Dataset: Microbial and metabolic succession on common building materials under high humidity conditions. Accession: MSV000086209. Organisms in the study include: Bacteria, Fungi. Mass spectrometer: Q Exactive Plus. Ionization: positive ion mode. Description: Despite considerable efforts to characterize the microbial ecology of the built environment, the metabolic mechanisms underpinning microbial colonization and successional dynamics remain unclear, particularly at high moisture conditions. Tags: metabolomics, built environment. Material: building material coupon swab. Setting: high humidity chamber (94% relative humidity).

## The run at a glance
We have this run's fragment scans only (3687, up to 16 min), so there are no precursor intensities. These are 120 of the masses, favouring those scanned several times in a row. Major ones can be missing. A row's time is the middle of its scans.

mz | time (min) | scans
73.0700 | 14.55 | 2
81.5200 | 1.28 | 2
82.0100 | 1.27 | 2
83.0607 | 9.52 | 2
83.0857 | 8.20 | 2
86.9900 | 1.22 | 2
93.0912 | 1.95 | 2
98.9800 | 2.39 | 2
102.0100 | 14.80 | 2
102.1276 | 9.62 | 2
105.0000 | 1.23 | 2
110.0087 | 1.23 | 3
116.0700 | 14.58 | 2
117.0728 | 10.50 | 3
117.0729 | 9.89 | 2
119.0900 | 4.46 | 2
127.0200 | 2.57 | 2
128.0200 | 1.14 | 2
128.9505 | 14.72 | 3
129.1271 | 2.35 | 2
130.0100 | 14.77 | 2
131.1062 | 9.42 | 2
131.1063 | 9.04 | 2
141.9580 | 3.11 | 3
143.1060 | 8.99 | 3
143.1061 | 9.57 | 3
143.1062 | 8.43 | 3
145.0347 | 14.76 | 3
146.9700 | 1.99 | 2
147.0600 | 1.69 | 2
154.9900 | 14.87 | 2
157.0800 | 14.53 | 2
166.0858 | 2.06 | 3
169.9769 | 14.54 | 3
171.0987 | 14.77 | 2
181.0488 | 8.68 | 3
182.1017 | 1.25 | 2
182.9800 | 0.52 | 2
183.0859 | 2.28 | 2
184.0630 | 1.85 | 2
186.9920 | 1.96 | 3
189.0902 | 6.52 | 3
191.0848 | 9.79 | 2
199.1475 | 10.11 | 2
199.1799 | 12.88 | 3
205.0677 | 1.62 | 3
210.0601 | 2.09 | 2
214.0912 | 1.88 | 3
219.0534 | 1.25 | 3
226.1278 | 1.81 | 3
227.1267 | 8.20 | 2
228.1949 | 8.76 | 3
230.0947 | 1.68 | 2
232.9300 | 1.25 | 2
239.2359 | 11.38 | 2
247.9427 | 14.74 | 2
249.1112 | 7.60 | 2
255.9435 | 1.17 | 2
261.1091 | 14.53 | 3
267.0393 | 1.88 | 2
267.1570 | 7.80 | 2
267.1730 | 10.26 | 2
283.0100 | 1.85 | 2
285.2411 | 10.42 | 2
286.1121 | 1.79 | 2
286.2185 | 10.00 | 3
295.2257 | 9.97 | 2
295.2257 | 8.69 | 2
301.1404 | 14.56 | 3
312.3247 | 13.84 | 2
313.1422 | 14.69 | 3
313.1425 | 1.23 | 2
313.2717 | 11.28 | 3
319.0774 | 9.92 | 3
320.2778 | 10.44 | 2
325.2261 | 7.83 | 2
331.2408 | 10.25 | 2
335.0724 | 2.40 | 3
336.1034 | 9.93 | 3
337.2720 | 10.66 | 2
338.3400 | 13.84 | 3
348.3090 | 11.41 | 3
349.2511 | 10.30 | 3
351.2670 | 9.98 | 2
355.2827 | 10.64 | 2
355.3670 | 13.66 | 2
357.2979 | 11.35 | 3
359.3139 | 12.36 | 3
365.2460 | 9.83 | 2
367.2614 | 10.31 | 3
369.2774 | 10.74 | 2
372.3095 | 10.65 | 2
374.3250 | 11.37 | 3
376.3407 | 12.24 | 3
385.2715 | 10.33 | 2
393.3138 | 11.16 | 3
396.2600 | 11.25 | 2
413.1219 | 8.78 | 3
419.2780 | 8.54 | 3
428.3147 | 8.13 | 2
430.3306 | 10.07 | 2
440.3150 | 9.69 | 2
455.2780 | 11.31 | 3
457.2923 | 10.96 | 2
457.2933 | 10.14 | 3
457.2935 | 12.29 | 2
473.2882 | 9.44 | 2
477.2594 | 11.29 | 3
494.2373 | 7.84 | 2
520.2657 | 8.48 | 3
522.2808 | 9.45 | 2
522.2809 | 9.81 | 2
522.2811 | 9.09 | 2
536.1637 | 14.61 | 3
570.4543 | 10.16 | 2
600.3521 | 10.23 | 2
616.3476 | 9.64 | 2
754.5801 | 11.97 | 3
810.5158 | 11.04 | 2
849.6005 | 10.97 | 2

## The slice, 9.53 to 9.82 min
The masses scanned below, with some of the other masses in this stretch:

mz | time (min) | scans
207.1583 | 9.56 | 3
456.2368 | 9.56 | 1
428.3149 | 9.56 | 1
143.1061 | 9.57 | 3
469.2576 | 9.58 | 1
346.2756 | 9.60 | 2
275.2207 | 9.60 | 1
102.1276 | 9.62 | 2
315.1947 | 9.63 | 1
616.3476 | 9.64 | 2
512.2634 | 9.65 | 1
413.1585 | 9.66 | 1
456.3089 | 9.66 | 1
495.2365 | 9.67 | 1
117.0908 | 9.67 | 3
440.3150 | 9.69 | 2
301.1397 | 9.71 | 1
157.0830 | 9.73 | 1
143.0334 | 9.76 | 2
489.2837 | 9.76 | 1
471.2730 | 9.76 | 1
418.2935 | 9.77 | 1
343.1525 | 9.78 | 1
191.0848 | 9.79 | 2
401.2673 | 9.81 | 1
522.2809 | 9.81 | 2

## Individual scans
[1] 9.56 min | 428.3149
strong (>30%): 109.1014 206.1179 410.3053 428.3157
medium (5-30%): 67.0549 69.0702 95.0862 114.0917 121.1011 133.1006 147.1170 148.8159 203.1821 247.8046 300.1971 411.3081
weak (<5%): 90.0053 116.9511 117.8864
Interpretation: Best ion formula, uncertain: C27H42NO3+.
Peak assignments: 67.0549 C5H7+ | 69.0702 C5H9+ | 95.0862 C7H11+ | 109.1014 C8H13+ | 114.0917 C6H12NO+ | 121.1011 C9H13+ | 133.1006 C10H13+ | 147.1170 C11H15+ | 206.1179 C12H16NO2+ | 300.1971 C19H26NO2+ (C8H16O lost) | 410.3053 C27H40NO2+ (H2O lost) | 428.3157 precursor

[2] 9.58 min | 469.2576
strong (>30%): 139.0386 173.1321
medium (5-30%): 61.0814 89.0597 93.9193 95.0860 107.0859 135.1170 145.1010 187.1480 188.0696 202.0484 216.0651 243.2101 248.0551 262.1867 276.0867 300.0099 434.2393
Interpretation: Best ion formula, uncertain: C28H37O6+.
Peak assignments: 95.0860 C7H11+ | 107.0859 C8H11+ | 135.1170 C10H15+ | 139.0386 C7H7O3+ | 145.1010 C11H13+ | 173.1321 C13H17+ | 187.1480 C14H19+ | 202.0484 C8H10O6+• | 243.2101 C18H27+

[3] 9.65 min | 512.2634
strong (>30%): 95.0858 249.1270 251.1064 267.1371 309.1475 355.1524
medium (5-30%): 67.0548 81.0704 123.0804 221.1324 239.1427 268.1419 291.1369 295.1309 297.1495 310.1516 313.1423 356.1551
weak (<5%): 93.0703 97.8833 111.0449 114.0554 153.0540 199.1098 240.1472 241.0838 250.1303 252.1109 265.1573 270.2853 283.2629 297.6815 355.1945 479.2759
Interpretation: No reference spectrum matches. No confident formula. Small ions: 95.0858 C7H11+, 81.0704 C6H9+, 67.0548 C5H7+.

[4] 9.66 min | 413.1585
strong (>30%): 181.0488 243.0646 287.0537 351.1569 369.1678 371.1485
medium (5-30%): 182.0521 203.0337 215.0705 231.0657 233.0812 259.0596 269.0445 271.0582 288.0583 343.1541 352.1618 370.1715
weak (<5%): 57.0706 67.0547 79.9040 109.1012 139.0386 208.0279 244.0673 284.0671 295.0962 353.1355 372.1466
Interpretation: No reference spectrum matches. Candidate ion formulas, none certain: C23H25O7+ 0.74. If right, neutral C23H24O7, [M+H]+. Under C23H25O7+: fragments: 371.1485 C21H23O6+, 369.1678 C22H25O5+, 353.1355 C21H21O5+, 351.1569 C22H23O4+, 343.1541 C20H23O5+, 295.0962 C18H15O4+, 287.0537 C15H11O6+, 271.0582 C15H11O5+, 269.0445 C15H9O5+, 259.0596 C14H11O5+, 243.0646 C14H11O4+, 233.0812 C13H13O4+, 231.0657 C13H11O4+, 215.0705 C13H11O3+, 203.0337 C11H7O4+, 181.0488 C9H9O4+, 139.0386 C7H7O3+, 67.0547 C5H7+. Losses from the precursor: C2H2O to 371.1485, CO2 to 369.1678.

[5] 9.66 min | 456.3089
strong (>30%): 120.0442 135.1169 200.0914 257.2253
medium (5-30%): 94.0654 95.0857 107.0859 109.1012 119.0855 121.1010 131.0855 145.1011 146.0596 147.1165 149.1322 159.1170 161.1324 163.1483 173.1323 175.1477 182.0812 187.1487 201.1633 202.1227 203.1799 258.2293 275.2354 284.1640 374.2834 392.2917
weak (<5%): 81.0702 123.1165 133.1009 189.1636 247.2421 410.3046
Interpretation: Best ion formula, uncertain: C28H42NO4+.
Peak assignments: 81.0702 C6H9+ | 95.0857 C7H11+ | 107.0859 C8H11+ | 109.1012 C8H13+ | 119.0855 C9H11+ | 121.1010 C9H13+ | 123.1165 C9H15+ | 131.0855 C10H11+ | 133.1009 C10H13+ | 135.1169 C10H15+ | 145.1011 C11H13+ | 147.1165 C11H15+ | 149.1322 C11H17+ | 159.1170 C12H15+ | 161.1324 C12H17+ | 163.1483 C12H19+ | 173.1323 C13H17+ | 175.1477 C13H19+ | 182.0812 C9H12NO3+ | 187.1487 C14H19+ | 189.1636 C14H21+ | 200.0914 C9H14NO4+ | 201.1633 C15H21+ | 202.1227 C13H16NO+ | 203.1799 C15H23+ | 247.2421 C18H31+ | 257.2253 C19H29+ (C9H13NO4 lost) | 275.2354 C19H31O+ (C9H11NO3 lost) | 284.1640 C18H22NO2+ (C10H20O2 lost) | 374.2834 C27H36N+ | 410.3046 C27H40NO2+ (CH2O2 lost)

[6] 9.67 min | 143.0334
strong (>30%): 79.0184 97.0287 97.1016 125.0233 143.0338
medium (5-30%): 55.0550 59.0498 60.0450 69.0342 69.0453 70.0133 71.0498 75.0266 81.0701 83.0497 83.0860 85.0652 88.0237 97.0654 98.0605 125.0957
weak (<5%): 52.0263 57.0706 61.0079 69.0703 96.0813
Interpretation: Likely formula C6H6O4 ([M+H]+, ion C6H7O4+).
Structure candidates for C6H6O4 [M+H]+, most likely first: 5-hydroxymethyl-2-furancarboxylic acid, O=C(O)c1ccc(CO)o1, p=0.35 | none of these, p=0.65
Peak assignments: 55.0550 C4H7+ (C2O4 lost) | 59.0498 C3H7O+ (C3O3 lost) | 69.0342 C4H5O+ (C2H2O3 lost) | 79.0184 C5H3O+ (CH2O2 + H2O lost) | 97.0287 C5H5O2+ (CH2O2 lost) | 125.0233 C6H5O3+ (H2O lost) | 143.0338 precursor

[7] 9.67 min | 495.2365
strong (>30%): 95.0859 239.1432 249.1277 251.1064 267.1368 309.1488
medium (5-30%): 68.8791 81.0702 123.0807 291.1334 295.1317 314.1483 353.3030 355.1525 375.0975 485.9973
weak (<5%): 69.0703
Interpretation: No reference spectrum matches. Candidate ion formulas, none certain: C29H35O7+ 0.68; C27H36NaO7+ 0.09. Under C29H35O7+: assigned ions: 355.1525 C21H23O5+, 309.1488 C20H21O3+, 295.1317 C19H19O3+, 267.1368 C18H19O2+, 251.1064 C17H15O2+, 249.1277 C18H17O+, 239.1432 C17H19O+, 123.0807 C8H11O+, 95.0859 C7H11+, 81.0702 C6H9+, 69.0703 C5H9+.

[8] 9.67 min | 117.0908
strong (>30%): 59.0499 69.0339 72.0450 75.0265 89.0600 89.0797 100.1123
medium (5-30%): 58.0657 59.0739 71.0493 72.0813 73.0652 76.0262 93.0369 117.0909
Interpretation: Best ion formula, uncertain: C6H13O2+. Possibly formed in the source. Some main peaks are unassigned, so the spectrum may be mixed.

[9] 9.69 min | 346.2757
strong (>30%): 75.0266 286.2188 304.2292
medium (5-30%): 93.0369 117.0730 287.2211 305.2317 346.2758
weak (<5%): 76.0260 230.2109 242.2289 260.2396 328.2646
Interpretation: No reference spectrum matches. Candidate ion formulas, none certain: C19H40NO2S+ 0.27. Losses from the precursor: C3H6 to 304.2292.

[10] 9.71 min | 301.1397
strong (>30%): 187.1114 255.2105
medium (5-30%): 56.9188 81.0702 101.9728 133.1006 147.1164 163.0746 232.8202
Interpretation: Likely formula C16H22O4 ([M+Na]+, ion C16H22NaO4+).
Peak assignments: 81.0702 C6H9+ | 133.1006 C10H13+ (C6H9NaO4 lost) | 147.1164 C11H15+ (C5H7NaO4 lost) | 163.0746 C10H11O2+ (C6H11NaO2 lost) | 187.1114 C13H15O+ (C3H7NaO3 lost)

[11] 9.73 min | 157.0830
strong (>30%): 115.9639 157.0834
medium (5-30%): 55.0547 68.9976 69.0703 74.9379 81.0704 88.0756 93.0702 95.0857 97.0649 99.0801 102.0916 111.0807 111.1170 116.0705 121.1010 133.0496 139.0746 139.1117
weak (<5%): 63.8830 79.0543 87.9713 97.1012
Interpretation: Best ion formula, uncertain: C6H14NaO3+. Another ion of the same compound would help confirm this. Some main peaks are unassigned, so the spectrum may be mixed.

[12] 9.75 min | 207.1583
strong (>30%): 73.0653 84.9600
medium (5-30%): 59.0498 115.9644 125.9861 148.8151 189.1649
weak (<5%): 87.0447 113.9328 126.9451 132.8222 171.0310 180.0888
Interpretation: Likely formula C10H22O4 ([M+H]+, ion C10H23O4+). This scan alone may not settle the call.
Structure candidates for C10H22O4 [M+H]+, most likely first: COCC(C)OCC(C)OCC(C)O, p=0.39 | 2-[2-(2-methoxypropoxy)propoxy]propan-1-ol, COC(C)COC(C)COC(C)CO, p=0.09 | 2-[1-(1-methoxypropan-2-yloxy)propan-2-yloxy]propan-1-ol, COCC(C)OCC(C)OC(C)CO, p=0.03 | 1-[1-(2-methoxypropoxy)propan-2-yloxy]propan-2-ol, COC(C)COCC(C)OCC(C)O, p=0.03 | none of these, p=0.46
Peak assignments: 59.0498 C3H7O+ (C7H16O3 lost) | 73.0653 C4H9O+ (C6H14O3 lost) | 87.0447 C4H7O2+

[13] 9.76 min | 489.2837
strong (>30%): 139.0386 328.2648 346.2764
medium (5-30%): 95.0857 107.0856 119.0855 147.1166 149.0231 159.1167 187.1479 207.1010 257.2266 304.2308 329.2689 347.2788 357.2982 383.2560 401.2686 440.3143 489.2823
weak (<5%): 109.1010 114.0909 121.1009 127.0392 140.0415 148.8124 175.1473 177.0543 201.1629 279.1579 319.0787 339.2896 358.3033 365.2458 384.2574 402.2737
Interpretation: Best ion formula, uncertain: C28H41O7+.
Peak assignments: 95.0857 C7H11+ | 107.0856 C8H11+ | 109.1010 C8H13+ | 119.0855 C9H11+ | 121.1009 C9H13+ | 127.0392 C6H7O3+ | 139.0386 C7H7O3+ | 147.1166 C11H15+ | 149.0231 C8H5O3+ | 159.1167 C12H15+ | 175.1473 C13H19+ | 177.0543 C10H9O3+ | 187.1479 C14H19+ | 201.1629 C15H21+ | 207.1010 C12H15O3+ | 257.2266 C19H29+ | 279.1579 C16H23O4+ | 365.2458 C25H33O2+ (C3H8O5 lost) | 383.2560 C25H35O3+ (C3H6O4 lost) | 401.2686 C25H37O4+ (C3H4O3 lost) | 489.2823 precursor

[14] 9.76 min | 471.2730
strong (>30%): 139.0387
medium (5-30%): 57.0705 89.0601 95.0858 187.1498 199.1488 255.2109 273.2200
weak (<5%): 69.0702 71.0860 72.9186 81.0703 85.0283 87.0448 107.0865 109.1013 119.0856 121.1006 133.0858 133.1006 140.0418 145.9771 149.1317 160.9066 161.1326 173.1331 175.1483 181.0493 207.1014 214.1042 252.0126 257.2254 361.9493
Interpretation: Likely formula C28H38O6 ([M+H]+, ion C28H39O6+).
Peak assignments: 57.0705 C4H9+ | 95.0858 C7H11+ | 109.1013 C8H13+ | 121.1006 C9H13+ | 139.0387 C7H7O3+ | 149.1317 C11H17+ | 181.0493 C9H9O4+ | 199.1488 C15H19+ | 255.2109 C19H27+ | 273.2200 C19H29O+ (C9H10O5 lost)

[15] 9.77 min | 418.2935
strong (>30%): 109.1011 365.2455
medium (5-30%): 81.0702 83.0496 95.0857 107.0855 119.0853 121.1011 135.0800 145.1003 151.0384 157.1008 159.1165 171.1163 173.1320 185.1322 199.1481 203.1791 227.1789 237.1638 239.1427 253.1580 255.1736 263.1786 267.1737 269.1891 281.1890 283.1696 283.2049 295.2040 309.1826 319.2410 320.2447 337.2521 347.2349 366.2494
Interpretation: Ion formula C25H40NO4+; adduct and structure open.
Structure candidates for C25H36O4 [M+NH4]+, most likely first: Ophiobolin A, CC(C)=CC1CC(C)C2(CCC3(C)CC4C(C(=O)CC4(C)O)C(C=O)=CCC32)O1, p=0.21 | none of these, p=0.79
Peak assignments: 81.0702 C6H9+ | 83.0496 C5H7O+ | 95.0857 C7H11+ | 107.0855 C8H11+ | 109.1011 C8H13+ | 119.0853 C9H11+ | 121.1011 C9H13+ | 135.0800 C9H11O+ | 145.1003 C11H13+ | 151.0384 C8H7O3+ | 157.1008 C12H13+ | 159.1165 C12H15+ | 171.1163 C13H15+ | 173.1320 C13H17+ | 185.1322 C14H17+ | 199.1481 C15H19+ | 203.1791 C15H23+ | 227.1789 C17H23+ (C8H17NO4 lost) | 255.1736 C18H23O+ (C7H17NO3 lost) | 269.1891 C19H25O+ (C6H15NO3 lost) | 283.2049 C20H27O+ (C5H13NO3 lost) | 319.2410 C24H31+ | 337.2521 C24H33O+ | 347.2349 C25H31O+ | 365.2455 C25H33O2+ (2 H2O + NH3 lost)

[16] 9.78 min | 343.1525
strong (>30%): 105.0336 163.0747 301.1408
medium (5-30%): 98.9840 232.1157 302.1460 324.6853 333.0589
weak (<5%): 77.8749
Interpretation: [M+H]+ of C20H22O5; a weak lead is Di(propylene glycol) dibenzoate, CC(COCC(C)OC(=O)c1ccccc1)OC(=O)c1ccccc1 or something close to it. This scan alone may not settle the call.
Structure candidates for C20H22O5 [M+H]+, most likely first: Di(propylene glycol) dibenzoate, CC(COCC(C)OC(=O)c1ccccc1)OC(=O)c1ccccc1, p=0.44 | 2-(2-benzoyloxypropoxy)propyl benzoate, CC(COC(=O)c1ccccc1)OCC(C)OC(=O)c1ccccc1, p=0.17 | 3-(3-benzoyloxypropoxy)propyl benzoate, O=C(OCCCOCCCOC(=O)c1ccccc1)c1ccccc1, p=0.08 | 2-(1-benzoyloxypropan-2-yloxy)propyl benzoate, CC(COC(=O)c1ccccc1)OC(C)COC(=O)c1ccccc1, p=0.05 | 3-(2-benzoyloxypropoxy)propyl benzoate, CC(COCCCOC(=O)c1ccccc1)OC(=O)c1ccccc1, p=0.03 | none of these, p=0.23
Peak assignments: 105.0336 C7H5O+ | 163.0747 C10H11O2+ (C10H12O3 lost)

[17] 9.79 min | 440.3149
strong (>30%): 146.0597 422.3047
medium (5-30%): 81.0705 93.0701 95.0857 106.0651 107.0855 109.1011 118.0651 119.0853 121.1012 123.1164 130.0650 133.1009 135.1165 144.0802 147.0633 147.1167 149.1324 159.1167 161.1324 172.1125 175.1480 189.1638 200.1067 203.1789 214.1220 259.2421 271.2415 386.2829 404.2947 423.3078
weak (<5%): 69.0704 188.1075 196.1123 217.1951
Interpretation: Likely formula C28H41NO3 ([M+H]+, ion C28H42NO3+).
Peak assignments: 69.0704 C5H9+ | 81.0705 C6H9+ | 93.0701 C7H9+ | 95.0857 C7H11+ | 106.0651 C7H8N+ | 107.0855 C8H11+ | 109.1011 C8H13+ | 118.0651 C8H8N+ | 119.0853 C9H11+ | 121.1012 C9H13+ | 123.1164 C9H15+ | 130.0650 C9H8N+ | 133.1009 C10H13+ | 135.1165 C10H15+ | 144.0802 C10H10N+ | 146.0597 C9H8NO+ | 147.1167 C11H15+ | 149.1324 C11H17+ | 159.1167 C12H15+ | 161.1324 C12H17+ | 172.1125 C12H14N+ | 175.1480 C13H19+ | 188.1075 C12H14NO+ | 189.1638 C14H21+ | 196.1123 C14H14N+ | 200.1067 C13H14NO+ | 203.1789 C15H23+ | 214.1220 C14H16NO+ | 217.1951 C16H25+ | 259.2421 C19H31+ (C9H11NO3 lost) | 271.2415 C20H31+ (C8H11NO3 lost) | 386.2829 C28H36N+ (3 H2O lost) | 404.2947 C28H38NO+ (2 H2O lost) | 422.3047 C28H40NO2+ (H2O lost)

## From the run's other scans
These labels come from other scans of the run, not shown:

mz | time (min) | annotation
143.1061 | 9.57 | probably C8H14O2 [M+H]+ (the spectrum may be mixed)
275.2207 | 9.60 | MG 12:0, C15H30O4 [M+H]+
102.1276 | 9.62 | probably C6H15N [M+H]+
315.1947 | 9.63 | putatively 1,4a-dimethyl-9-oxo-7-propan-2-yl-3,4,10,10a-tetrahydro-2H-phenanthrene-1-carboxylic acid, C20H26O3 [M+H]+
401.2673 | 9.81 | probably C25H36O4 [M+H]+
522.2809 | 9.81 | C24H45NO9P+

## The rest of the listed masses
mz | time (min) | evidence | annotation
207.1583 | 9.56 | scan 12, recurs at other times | probably C10H22O4 [M+H]+ (perhaps background, or a peak's tail)
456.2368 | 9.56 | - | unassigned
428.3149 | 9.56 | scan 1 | tentatively C27H42NO3+
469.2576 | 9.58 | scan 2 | tentatively C28H37O6+
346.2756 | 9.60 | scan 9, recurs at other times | unassigned (perhaps background, or a peak's tail)
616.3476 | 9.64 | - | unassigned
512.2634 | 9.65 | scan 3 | unassigned
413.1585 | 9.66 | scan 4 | unassigned
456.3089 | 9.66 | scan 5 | tentatively C28H42NO4+
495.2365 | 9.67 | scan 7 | unassigned
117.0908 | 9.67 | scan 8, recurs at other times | tentatively C6H13O2+ (the spectrum may be mixed) (perhaps background, or a peak's tail)
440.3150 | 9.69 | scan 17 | probably C28H41NO3 [M+H]+
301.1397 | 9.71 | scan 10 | probably C16H22O4 [M+Na]+
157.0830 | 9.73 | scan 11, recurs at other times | tentatively C6H14NaO3+ (the spectrum may be mixed) (perhaps background, or a peak's tail)
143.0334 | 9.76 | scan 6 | probably C6H6O4 [M+H]+
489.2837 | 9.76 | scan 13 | tentatively C28H41O7+
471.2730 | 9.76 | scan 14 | probably C28H38O6 [M+H]+
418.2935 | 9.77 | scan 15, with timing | probably [M+NH4]+ of the molecule that gives 401.2673 (C25H36O4)
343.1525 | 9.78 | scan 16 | tentatively Di(propylene glycol) dibenzoate or an isomer, C20H22O5 [M+H]+, usually a lab contaminant
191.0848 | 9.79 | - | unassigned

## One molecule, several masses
- At 9.81 min, 2 masses probably come from one molecule, C25H36O4: 401.2673 [M+H]+ and 418.2935 [M+NH4]+.